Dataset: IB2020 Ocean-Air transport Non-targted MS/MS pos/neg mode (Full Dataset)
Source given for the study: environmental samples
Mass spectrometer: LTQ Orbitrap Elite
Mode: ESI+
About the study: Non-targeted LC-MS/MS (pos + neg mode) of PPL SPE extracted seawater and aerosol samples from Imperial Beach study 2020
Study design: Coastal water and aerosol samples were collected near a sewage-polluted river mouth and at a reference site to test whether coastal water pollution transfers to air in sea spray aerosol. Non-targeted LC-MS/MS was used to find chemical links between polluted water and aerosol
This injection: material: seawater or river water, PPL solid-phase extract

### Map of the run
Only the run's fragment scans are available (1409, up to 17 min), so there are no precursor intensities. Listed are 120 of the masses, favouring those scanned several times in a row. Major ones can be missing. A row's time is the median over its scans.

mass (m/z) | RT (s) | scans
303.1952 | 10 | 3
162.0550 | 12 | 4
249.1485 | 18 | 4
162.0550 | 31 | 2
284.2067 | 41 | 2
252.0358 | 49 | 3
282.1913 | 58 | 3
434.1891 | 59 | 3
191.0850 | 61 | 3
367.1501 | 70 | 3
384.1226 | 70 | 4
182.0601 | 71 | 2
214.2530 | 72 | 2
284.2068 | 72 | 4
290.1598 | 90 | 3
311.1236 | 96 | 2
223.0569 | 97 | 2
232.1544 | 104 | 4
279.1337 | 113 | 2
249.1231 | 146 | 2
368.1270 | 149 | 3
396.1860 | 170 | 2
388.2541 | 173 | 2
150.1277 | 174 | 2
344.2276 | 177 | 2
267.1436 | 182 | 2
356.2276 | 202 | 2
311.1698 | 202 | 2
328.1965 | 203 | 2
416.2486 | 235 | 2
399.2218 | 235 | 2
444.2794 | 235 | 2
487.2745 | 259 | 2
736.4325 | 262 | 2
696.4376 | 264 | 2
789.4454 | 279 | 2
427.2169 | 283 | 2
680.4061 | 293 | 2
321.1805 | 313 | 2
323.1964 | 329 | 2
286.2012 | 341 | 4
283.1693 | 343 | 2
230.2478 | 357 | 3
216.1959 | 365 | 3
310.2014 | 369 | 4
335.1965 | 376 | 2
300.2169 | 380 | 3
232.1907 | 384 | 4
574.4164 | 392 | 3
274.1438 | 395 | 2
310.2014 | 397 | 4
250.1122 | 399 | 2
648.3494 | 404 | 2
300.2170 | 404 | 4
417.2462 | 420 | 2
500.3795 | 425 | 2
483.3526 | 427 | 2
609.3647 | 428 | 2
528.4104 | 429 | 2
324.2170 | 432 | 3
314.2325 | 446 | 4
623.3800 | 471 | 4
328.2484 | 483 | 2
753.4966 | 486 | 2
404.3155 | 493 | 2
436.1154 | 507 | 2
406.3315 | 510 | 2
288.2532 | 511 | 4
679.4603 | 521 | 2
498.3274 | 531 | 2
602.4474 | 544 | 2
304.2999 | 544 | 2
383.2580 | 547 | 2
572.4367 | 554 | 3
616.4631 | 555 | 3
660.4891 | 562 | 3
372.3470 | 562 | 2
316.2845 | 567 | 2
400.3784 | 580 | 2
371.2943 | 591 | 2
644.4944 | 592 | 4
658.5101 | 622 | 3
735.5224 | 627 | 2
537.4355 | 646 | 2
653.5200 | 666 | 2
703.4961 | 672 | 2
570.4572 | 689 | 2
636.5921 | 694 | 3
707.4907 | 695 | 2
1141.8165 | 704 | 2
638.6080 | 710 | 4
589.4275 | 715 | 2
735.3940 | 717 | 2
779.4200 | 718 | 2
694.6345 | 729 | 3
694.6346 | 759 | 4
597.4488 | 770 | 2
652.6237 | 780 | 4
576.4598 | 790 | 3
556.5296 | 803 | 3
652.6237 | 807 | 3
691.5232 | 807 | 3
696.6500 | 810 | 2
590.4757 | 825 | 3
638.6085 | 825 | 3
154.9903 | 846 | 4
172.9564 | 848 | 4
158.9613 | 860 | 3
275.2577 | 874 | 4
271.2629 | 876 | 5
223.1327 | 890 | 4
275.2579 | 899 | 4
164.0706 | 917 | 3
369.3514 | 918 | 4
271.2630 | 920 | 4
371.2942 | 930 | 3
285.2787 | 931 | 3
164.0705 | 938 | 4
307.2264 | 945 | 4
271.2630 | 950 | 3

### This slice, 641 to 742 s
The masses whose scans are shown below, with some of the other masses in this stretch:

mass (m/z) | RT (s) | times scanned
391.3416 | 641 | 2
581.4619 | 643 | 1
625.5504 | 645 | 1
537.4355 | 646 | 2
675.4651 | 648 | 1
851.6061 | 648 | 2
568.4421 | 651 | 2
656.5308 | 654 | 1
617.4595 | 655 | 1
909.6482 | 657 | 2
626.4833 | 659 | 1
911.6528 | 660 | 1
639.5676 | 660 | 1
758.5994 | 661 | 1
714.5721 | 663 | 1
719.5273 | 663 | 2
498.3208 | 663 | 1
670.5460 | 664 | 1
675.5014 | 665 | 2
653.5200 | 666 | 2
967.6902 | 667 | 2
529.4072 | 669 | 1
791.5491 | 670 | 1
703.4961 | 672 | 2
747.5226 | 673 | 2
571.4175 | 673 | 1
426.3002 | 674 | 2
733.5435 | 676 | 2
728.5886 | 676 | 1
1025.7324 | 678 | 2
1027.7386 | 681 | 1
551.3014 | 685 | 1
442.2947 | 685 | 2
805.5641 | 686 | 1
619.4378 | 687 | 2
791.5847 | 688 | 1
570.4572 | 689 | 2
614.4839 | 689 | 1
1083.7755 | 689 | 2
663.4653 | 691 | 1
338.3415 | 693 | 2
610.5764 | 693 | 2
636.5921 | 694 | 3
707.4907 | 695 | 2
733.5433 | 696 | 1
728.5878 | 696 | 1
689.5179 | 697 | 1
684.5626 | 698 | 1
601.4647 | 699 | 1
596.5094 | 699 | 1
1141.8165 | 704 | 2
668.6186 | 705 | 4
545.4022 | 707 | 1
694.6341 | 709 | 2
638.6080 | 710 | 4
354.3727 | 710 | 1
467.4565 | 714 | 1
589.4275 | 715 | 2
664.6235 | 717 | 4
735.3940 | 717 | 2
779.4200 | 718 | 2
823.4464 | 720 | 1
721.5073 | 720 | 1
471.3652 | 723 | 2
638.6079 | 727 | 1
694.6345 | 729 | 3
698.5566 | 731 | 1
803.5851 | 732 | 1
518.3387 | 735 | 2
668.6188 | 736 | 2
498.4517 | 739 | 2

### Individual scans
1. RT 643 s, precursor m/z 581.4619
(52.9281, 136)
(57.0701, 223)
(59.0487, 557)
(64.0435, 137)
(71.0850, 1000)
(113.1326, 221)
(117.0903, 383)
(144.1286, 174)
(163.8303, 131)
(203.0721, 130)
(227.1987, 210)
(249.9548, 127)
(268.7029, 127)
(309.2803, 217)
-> Best ion formula, uncertain: C31H65O9+. This ion alone may not settle the call.
Peaks:
227.1987 C14H27O2+
117.0903 C6H13O2+
113.1326 C8H17+
71.0850 C5H11+
59.0487 C3H7O+
57.0701 C4H9+

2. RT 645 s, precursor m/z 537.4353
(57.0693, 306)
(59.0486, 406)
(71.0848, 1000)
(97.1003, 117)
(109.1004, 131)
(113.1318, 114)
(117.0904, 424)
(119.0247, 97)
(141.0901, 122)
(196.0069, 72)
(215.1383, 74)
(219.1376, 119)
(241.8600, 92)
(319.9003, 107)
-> C29H61O8+; most likely C29H60O8 as [M+H]+. No structure assigned. Likely class: Organooxygen compounds.
Chance of each structure for C29H60O8 [M+H]+:
0.16 CCCCCCCCOCC(C)OCC(C)OCC(C)OCC(C)OCC(C)OCC(C)OCC(C)O (in silico)
0.84 none of these
Peaks:
219.1376 C14H19O2+
141.0901 C8H13O2+
117.0904 C6H13O2+
113.1318 C8H17+
109.1004 C8H13+
97.1003 C7H13+
71.0848 C5H11+
59.0486 C3H7O+
57.0693 C4H9+

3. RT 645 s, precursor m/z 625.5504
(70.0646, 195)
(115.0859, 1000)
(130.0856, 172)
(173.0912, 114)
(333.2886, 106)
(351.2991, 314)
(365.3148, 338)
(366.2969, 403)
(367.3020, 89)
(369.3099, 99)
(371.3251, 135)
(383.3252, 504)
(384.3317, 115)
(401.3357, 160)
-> C37H73N2O5+; most likely C37H72N2O5 as [M+H]+. No structure assigned.
Chance of each structure for C37H72N2O5 [M+H]+:
0.14 Ornithine-containing lipid, CC(C)CCCCCCCCCCCC(=O)OC(CCCCCCCCCCCC(C)C)CC(=O)NC(CCCN)C(=O)O
0.04 CCCCCCCCCCCCCCCC(=O)OC(CCCCCCCC)CCCCCCC(=O)NC(CCCN)C(=O)O
0.82 none of these
Peaks:
401.3357 C22H45N2O4+
383.3252 C22H43N2O3+
371.3251 C21H43N2O3+
369.3099 C21H41N2O3+
365.3148 C22H41N2O2+
351.2991 C21H39N2O2+
333.2886 C21H37N2O+
173.0912 C7H13N2O3+
130.0856 C6H12NO2+
115.0859 C5H11N2O+
70.0646 C4H8N+

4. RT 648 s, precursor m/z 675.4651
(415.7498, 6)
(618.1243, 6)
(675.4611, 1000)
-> The ion is C34H68NaO11+. This ion alone may not settle the call.

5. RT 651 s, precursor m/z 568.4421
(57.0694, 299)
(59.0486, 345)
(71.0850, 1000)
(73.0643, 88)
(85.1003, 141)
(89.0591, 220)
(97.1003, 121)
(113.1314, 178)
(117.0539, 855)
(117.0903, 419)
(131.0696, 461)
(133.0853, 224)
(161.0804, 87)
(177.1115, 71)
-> C29H62NO9+; most likely C29H58O9 as [M+NH4]+. No structure assigned.
Peaks:
177.1115 C8H17O4+
161.0804 C7H13O4+
133.0853 C6H13O3+
131.0696 C6H11O3+
117.0903 C6H13O2+
117.0539 C5H9O3+
113.1314 C8H17+
97.1003 C7H13+
89.0591 C4H9O2+
85.1003 C6H13+
73.0643 C4H9O+
71.0850 C5H11+
59.0486 C3H7O+
57.0694 C4H9+

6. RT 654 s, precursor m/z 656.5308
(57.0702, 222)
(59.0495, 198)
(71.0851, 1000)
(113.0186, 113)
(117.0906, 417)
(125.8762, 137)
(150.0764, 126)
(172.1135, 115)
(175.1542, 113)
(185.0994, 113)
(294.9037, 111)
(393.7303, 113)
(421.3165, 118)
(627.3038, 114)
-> Best ion formula, uncertain: C34H74NO10+.
Chance of each structure for C34H70O10 [M+NH4]+:
0.13 CCCCCCCCCCCCCCCCOCCOCCOCCOCCOCCOCCOCCOCCOCCO
0.03 CCCCCCCCCCCCC(COCCOCCOCCOCCOCCOCCOCCOCCOCC)OCC
0.84 none of these
Peaks:
117.0906 C6H13O2+
71.0851 C5H11+
59.0495 C3H7O+
57.0702 C4H9+

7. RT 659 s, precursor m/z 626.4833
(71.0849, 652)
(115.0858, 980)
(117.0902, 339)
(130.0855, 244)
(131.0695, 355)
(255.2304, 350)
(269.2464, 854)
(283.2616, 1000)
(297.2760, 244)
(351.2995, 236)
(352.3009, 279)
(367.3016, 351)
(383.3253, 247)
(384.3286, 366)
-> The ion is C32H68NO10+.
Peaks:
283.2616 C18H35O2+
269.2464 C17H33O2+
255.2304 C16H31O2+
131.0695 C6H11O3+
117.0902 C6H13O2+
71.0849 C5H11+

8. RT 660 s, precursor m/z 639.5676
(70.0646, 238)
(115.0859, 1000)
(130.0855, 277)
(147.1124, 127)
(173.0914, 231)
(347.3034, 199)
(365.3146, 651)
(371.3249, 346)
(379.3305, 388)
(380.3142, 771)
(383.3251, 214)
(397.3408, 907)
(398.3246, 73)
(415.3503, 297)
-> [M+H]+ of C38H74N2O5; a weak lead is 5-amino-2-(7-icosanoyloxytridecanoylamino)pentanoic acid, CCCCCCCCCCCCCCCCCCCC(=O)OC(CCCCCC)CCCCCC(=O)NC(CCCN)C(=O)O or something close to it. Likely class: Carboxylic acids and derivatives.
Peaks:
415.3503 C23H47N2O4+
398.3246 C23H44NO4+
397.3408 C23H45N2O3+
383.3251 C22H43N2O3+
380.3142 C23H42NO3+
379.3305 C23H43N2O2+
371.3249 C21H43N2O3+
365.3146 C22H41N2O2+
347.3034 C22H39N2O+
173.0914 C7H13N2O3+
147.1124 C6H15N2O2+
130.0855 C6H12NO2+
115.0859 C5H11N2O+
70.0646 C4H8N+

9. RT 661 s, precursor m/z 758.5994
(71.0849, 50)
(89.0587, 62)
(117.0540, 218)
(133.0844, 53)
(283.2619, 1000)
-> Best ion formula, uncertain: C39H84NO12+.
Peaks:
283.2619 C18H35O2+
133.0844 C6H13O3+
117.0540 C5H9O3+
89.0587 C4H9O2+
71.0849 C5H11+

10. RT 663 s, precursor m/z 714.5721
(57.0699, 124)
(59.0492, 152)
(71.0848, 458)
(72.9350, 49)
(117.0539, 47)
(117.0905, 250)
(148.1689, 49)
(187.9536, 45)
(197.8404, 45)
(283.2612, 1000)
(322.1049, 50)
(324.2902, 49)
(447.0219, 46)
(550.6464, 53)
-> C37H80NO11+; most likely C37H76O11 as [M+NH4]+. No structure assigned.
Chance of each structure for C37H76O11 [M+NH4]+:
0.33 CCCCCCCCCCCCOCC(C)OCC(C)OCC(C)OCC(C)OCC(C)OCCOCCOCCOCCOCCO
0.03 CCCCCCCCCCCCCOCC(C)OCC(C)OCC(C)OCC(C)OCCOCCOCCOCCOCCOCCO
0.64 none of these
Peaks:
283.2612 C18H35O2+
117.0905 C6H13O2+
117.0539 C5H9O3+
71.0848 C5H11+
59.0492 C3H7O+
57.0699 C4H9+

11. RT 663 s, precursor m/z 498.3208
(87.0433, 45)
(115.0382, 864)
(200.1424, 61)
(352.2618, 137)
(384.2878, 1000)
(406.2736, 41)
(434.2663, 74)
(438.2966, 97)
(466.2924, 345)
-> C30H44NO5+; most likely C30H43NO5 as [M+H]+. No structure assigned.
Peaks:
466.2924 C29H40NO4+ loss of CH4O
438.2966 C28H40NO3+ loss of C2H4O2
434.2663 C28H36NO3+
384.2878 C25H38NO2+
352.2618 C24H34NO+
200.1424 C14H18N+
115.0382 C5H7O3+
87.0433 C4H7O2+

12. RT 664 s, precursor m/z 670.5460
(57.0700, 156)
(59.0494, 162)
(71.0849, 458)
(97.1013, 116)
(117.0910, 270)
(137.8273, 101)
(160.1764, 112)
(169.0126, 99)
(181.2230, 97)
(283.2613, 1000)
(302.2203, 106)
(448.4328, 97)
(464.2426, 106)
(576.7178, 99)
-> C35H76NO10+; most likely C35H72O10 as [M+NH4]+. No structure assigned. Likely class: Organooxygen compounds. This scan alone may not settle the call.
Chance of each structure for C35H72O10 [M+NH4]+:
0.11 CCCCCCCCOCC(C)OCC(C)OCC(C)OCC(C)OCC(C)OCC(C)OCC(C)OCC(C)OCC(C)O (in silico)
0.89 none of these
Peaks:
283.2613 C18H35O2+
169.0126 C7H5O5+
117.0910 C6H13O2+
97.1013 C7H13+
71.0849 C5H11+
59.0494 C3H7O+
57.0700 C4H9+

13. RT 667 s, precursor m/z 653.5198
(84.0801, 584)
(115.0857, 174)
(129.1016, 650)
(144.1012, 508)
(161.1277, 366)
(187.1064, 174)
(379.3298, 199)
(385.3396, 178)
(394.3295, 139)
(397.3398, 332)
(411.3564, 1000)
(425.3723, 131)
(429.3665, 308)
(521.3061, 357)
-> Fragments with one fitting formula: 161.1277 C7H17N2O2+, 144.1012 C7H14NO2+, 129.1016 C6H13N2O+, 115.0857 C5H11N2O+, 84.0801 C5H10N+. No confident formula. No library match.

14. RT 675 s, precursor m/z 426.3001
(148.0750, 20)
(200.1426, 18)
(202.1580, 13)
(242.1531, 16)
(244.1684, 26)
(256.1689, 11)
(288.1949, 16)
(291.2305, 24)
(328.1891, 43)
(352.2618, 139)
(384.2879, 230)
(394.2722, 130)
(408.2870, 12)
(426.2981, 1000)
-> The ion is C27H40NO3+.
Peaks:
426.2981 C27H40NO3+ (precursor)
408.2870 C27H38NO2+ loss of H2O
394.2722 C26H36NO2+ loss of CH4O
384.2879 C25H38NO2+ loss of C2H2O
352.2618 C24H34NO+ loss of C3H6O2
328.1891 C20H26NO3+ loss of C7H14
291.2305 C19H31O2+
288.1949 C18H26NO2+
256.1689 C17H22NO+
244.1684 C16H22NO+
242.1531 C16H20NO+
202.1580 C14H20N+
200.1426 C14H18N+
148.0750 C9H10NO+

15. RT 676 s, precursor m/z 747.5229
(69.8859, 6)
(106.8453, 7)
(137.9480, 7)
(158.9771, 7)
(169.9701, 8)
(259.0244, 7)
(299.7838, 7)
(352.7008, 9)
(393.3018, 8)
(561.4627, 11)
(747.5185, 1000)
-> Best ion formula, uncertain: C38H76NaO12+. This ion alone may not settle the call.

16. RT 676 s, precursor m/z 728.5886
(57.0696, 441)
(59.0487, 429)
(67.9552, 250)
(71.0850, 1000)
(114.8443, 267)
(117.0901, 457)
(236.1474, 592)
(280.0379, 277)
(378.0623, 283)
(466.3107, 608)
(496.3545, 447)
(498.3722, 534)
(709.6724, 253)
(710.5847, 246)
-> The ion is C38H82NO11+. This scan alone may not settle the call.

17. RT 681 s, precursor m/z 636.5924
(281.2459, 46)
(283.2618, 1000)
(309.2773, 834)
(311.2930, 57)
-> Best ion formula, uncertain: C40H78NO4+.
Peaks:
311.2930 C20H39O2+
309.2773 C20H37O2+
283.2618 C18H35O2+
281.2459 C18H33O2+

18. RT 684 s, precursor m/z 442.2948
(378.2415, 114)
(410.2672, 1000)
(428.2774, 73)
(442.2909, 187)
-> The ion is C27H40NO4+.
Peaks:
442.2909 C27H40NO4+ (precursor)
428.2774 C26H38NO4+ loss of CH2
410.2672 C26H36NO3+ loss of CH4O
378.2415 C25H32NO2+

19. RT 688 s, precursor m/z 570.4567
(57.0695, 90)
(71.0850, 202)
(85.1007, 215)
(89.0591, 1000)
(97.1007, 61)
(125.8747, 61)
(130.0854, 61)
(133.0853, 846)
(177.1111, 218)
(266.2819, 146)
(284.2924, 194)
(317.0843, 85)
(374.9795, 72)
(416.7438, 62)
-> C29H64NO9+; most likely C29H60O9 as [M+NH4]+. No structure assigned. Likely class: Organooxygen compounds.
Chance of each structure for C29H60O9 [M+NH4]+:
0.54 CCCCCCCCCCCCCOCCOCCOCCOCCOCCOCCOCCOCCO
0.05 CC(C)CCCCCCCCCCOCCOCCOCCOCCOCCOCCOCCOCCO
0.04 CCCCCCCCCCCC(C)OCCOCCOCCOCCOCCOCCOCCOCCO
0.37 none of these
Peaks:
284.2924 C18H38NO+
266.2819 C18H36N+
177.1111 C8H17O4+
133.0853 C6H13O3+
97.1007 C7H13+
89.0591 C4H9O2+
85.1007 C6H13+
71.0850 C5H11+
57.0695 C4H9+

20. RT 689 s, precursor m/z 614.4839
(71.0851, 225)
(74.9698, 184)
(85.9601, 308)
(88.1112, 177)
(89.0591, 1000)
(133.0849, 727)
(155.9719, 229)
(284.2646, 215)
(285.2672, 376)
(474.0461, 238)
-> C31H68NO10+; most likely C31H64O10 as [M+NH4]+. No structure assigned.
Chance of each structure for C31H64O10 [M+NH4]+:
0.46 CCCCCCCCCCCCCOCCOCCOCCOCCOCCOCCOCCOCCOCCO
0.08 CCCCCCCCOCCOCCOCCOCCOCCOCCOCCOCCOCCOCCCCC
0.04 CCCCCCCOCCOCCOCCOCCOCCOCCOCCOCCOCCOCCCCCC
0.03 CCCCCCCCOCCOCCOCCOCCOCCOCCOCCOCCOCCOCC(C)CC
0.39 none of these
Peaks:
133.0849 C6H13O3+
89.0591 C4H9O2+
71.0851 C5H11+

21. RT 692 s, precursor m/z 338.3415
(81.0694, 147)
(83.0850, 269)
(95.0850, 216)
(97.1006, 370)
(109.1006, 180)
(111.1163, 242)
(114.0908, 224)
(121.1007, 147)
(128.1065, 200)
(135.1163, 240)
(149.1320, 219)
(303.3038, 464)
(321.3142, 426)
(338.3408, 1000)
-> Lipid FA 22:1 amide (C22H43NO, [M+H]+), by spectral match. Double-bond position and branching are not determined. Belongs to fatty acid amide.
Peaks:
338.3408 C22H44NO+ (precursor)
321.3142 C22H41O+ loss of NH3
303.3038 C22H39+ loss of H2O + NH3
149.1320 C11H17+
135.1163 C10H15+
128.1065 C7H14NO+
121.1007 C9H13+
114.0908 C6H12NO+
111.1163 C8H15+
109.1006 C8H13+
97.1006 C7H13+
95.0850 C7H11+
83.0850 C6H11+
81.0694 C6H9+

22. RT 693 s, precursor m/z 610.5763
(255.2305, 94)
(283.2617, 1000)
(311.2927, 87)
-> Best ion formula, uncertain: C38H76NO4+.
Chance of each structure for C38H76NO4 [M]+:
0.36 bis(2-hexadecanoyloxyethyl)-dimethylazanium, CCCCCCCCCCCCCCCC(=O)OCC[N+](C)(C)CCOC(=O)CCCCCCCCCCCCCCC
0.64 none of these
Peaks:
311.2927 C20H39O2+
283.2617 C18H35O2+
255.2305 C16H31O2+

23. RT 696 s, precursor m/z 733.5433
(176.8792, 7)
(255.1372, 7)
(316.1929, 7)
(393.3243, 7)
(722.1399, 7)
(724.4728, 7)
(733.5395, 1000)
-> The ion is C38H78NaO11+. This ion alone may not settle the call.

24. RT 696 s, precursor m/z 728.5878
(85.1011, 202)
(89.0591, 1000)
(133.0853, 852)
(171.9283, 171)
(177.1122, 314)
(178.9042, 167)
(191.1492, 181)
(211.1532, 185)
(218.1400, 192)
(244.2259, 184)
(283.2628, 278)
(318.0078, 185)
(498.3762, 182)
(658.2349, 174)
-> [M+NH4]+ of C38H78O11; a weak lead is CCCCCCCCCCCCCCCCCCOCCOCCOCCOCCOCCOCCOCCOCCOCCOCCO or something close to it.

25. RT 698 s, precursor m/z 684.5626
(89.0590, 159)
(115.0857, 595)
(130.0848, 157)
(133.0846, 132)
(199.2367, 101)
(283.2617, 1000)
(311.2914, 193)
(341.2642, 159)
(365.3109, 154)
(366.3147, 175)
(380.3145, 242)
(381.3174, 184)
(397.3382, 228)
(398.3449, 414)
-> The ion is C36H78NO10+. This scan alone may not settle the call.

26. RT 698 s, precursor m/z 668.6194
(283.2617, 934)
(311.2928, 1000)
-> Best ion formula, uncertain: C41H82NO5+.
Peaks:
311.2928 C20H39O2+
283.2617 C18H35O2+

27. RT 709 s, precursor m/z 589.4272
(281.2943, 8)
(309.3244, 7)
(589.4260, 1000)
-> Best ion formula, uncertain: C30H62NaO9+. This ion alone may not settle the call.

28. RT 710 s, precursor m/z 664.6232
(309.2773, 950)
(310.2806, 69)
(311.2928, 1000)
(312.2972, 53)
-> Precursor ion composition C42H82NO4+; no structure assigned.
Peaks:
311.2928 C20H39O2+
309.2773 C20H37O2+

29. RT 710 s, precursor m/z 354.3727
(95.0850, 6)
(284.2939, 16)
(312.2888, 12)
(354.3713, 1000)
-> The ion is C23H48NO+.
Chance of each structure for C23H47NO [M+H]+:
0.14 N-pentan-3-yloctadecanamide, CCCCCCCCCCCCCCCCCC(=O)NC(CC)CC
0.04 N-(3-methylbutyl)octadecanamide, CCCCCCCCCCCCCCCCCC(=O)NCCC(C)C
0.04 N-(3-methylbutan-2-yl)octadecanamide, CCCCCCCCCCCCCCCCCC(=O)NC(C)C(C)C
0.03 N-(2-methylbutan-2-yl)octadecanamide, CCCCCCCCCCCCCCCCCC(=O)NC(C)(C)CC
0.75 none of these
Peaks:
354.3713 C23H48NO+ (precursor)
284.2939 C18H38NO+ loss of C5H10
95.0850 C7H11+

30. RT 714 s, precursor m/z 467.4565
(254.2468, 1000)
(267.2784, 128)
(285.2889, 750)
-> C29H59N2O2+; most likely C29H58N2O2 as [M+H]+. No structure assigned. Likely class: Fatty Acyls.
Chance of each structure for C29H58N2O2 [M+H]+:
0.22 CCCCCCCCCCCC(=O)N(C)CCCN(C)C(=O)CCCCCCCCCCC (in silico)
0.78 none of these
Peaks:
285.2889 C17H37N2O+
267.2784 C17H35N2+
254.2468 C16H32NO+

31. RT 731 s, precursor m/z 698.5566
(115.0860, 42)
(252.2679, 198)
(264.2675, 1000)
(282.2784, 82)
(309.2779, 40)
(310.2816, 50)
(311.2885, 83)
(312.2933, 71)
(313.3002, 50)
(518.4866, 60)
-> Level 3: HexCer 18:1;O2/16:1 | C40H75NO8 | [M+H]+.
Peaks:
309.2779 C20H37O2+
282.2784 C18H36NO+
264.2675 C18H34N+
252.2679 C17H34N+

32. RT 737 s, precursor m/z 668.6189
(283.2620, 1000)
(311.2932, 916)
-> The ion is C41H82NO5+.
Peaks:
311.2932 C20H39O2+
283.2620 C18H35O2+

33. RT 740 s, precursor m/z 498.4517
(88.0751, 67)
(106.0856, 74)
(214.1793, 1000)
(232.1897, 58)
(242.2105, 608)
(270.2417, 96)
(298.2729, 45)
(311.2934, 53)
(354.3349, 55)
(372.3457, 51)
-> The ion is C30H60NO4+. Likely class: Fatty Acyls.
Peaks:
372.3457 C22H46NO3+
354.3349 C22H44NO2+
311.2934 C20H39O2+
298.2729 C18H36NO2+
270.2417 C16H32NO2+
242.2105 C14H28NO2+
232.1897 C12H26NO3+
214.1793 C12H24NO2+
106.0856 C4H12NO2+
88.0751 C4H10NO+

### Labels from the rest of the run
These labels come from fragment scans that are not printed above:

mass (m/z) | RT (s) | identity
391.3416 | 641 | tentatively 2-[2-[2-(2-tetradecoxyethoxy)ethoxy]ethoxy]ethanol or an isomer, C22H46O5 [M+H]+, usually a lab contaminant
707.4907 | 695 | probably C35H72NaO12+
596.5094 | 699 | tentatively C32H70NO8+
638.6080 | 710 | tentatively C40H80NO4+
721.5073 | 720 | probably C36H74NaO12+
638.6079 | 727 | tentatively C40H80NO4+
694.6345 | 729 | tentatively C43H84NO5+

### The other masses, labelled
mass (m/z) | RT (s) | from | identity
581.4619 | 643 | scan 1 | tentatively C31H65O9+
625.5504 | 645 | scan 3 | probably C37H72N2O5 [M+H]+
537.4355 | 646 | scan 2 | probably C29H60O8 [M+H]+
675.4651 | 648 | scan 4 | probably C34H68NaO11+
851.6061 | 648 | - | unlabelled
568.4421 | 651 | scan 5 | probably C29H58O9 [M+NH4]+
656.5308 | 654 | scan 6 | tentatively C34H74NO10+
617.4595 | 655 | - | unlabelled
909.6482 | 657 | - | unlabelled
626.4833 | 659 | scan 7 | C32H68NO10+
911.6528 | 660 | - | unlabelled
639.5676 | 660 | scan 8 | tentatively 5-amino-2-(7-icosanoyloxytridecanoylamino)pentanoic acid or an isomer, C38H74N2O5 [M+H]+
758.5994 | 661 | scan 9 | tentatively C39H84NO12+
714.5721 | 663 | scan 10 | probably C37H76O11 [M+NH4]+
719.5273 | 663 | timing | probably [M+Na]+ of the molecule that gives 714.5721 (C37H76O11)
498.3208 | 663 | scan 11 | probably C30H43NO5 [M+H]+
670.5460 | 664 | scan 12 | probably C35H72O10 [M+NH4]+
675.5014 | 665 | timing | probably [M+Na]+ of the molecule that gives 670.5460 (C35H72O10)
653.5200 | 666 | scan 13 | unlabelled
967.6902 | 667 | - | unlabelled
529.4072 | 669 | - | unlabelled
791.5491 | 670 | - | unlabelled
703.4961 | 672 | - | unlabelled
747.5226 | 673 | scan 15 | tentatively C38H76NaO12+
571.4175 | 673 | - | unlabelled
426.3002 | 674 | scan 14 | C27H40NO3+
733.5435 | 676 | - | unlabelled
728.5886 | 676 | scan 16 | probably C38H82NO11+
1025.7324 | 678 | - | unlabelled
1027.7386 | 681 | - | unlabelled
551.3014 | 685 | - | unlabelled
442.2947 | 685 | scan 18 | C27H40NO4+
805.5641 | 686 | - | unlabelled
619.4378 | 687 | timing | probably [M+Na]+ of the molecule that gives 614.4839 (C31H64O10)
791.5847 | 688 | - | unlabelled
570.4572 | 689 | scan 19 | probably C29H60O9 [M+NH4]+
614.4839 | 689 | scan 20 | probably C31H64O10 [M+NH4]+
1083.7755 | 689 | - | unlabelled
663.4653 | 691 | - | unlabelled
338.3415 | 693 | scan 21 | putatively FA 22:1 amide, C22H43NO [M+H]+, usually a lab contaminant
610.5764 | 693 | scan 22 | tentatively C38H76NO4+
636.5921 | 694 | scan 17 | tentatively C40H78NO4+
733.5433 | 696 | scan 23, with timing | probably [M+Na]+ of the molecule that gives 728.5878 (C38H78O11), usually a lab contaminant
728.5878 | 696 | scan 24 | tentatively CCCCCCCCCCCCCCCCCCOCCOCCOCCOCCOCCOCCOCCOCCOCCOCCO or an isomer, C38H78O11 [M+NH4]+, usually a lab contaminant
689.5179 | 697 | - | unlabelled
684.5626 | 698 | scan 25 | probably C36H78NO10+
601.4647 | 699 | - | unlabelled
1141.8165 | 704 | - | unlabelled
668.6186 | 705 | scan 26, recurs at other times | tentatively C41H82NO5+ (perhaps background, or a peak's tail)
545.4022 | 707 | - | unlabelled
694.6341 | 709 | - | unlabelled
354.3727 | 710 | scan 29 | C23H48NO+
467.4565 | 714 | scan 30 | probably C29H58N2O2 [M+H]+
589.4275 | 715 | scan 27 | tentatively C30H62NaO9+
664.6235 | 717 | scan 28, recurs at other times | C42H82NO4+ (perhaps background, or a peak's tail)
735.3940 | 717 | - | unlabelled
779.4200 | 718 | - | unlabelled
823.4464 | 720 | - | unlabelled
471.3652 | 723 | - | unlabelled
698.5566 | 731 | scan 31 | HexCer 18:1;O2/16:1, C40H75NO8 [M+H]+
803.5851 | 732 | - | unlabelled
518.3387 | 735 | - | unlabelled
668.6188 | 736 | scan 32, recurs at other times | C41H82NO5+ (perhaps background, or a peak's tail)
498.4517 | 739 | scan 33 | C30H60NO4+

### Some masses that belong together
- At 663 s, 2 masses probably come from one molecule, C37H76O11: 714.5721 [M+NH4]+ and 719.5273 [M+Na]+.
- At 664 s, 2 masses probably come from one molecule, C35H72O10: 670.5460 [M+NH4]+ and 675.5014 [M+Na]+.
- At 689 s, 2 masses probably come from one molecule, C31H64O10: 614.4839 [M+NH4]+ and 619.4378 [M+Na]+.
- At 696 s, 2 masses probably come from one molecule, tentatively CCCCCCCCCCCCCCCCCCOCCOCCOCCOCCOCCOCCOCCOCCOCCOCCO or an isomer (C38H78O11), usually a lab contaminant: 728.5878 [M+NH4]+ and 733.5433 [M+Na]+.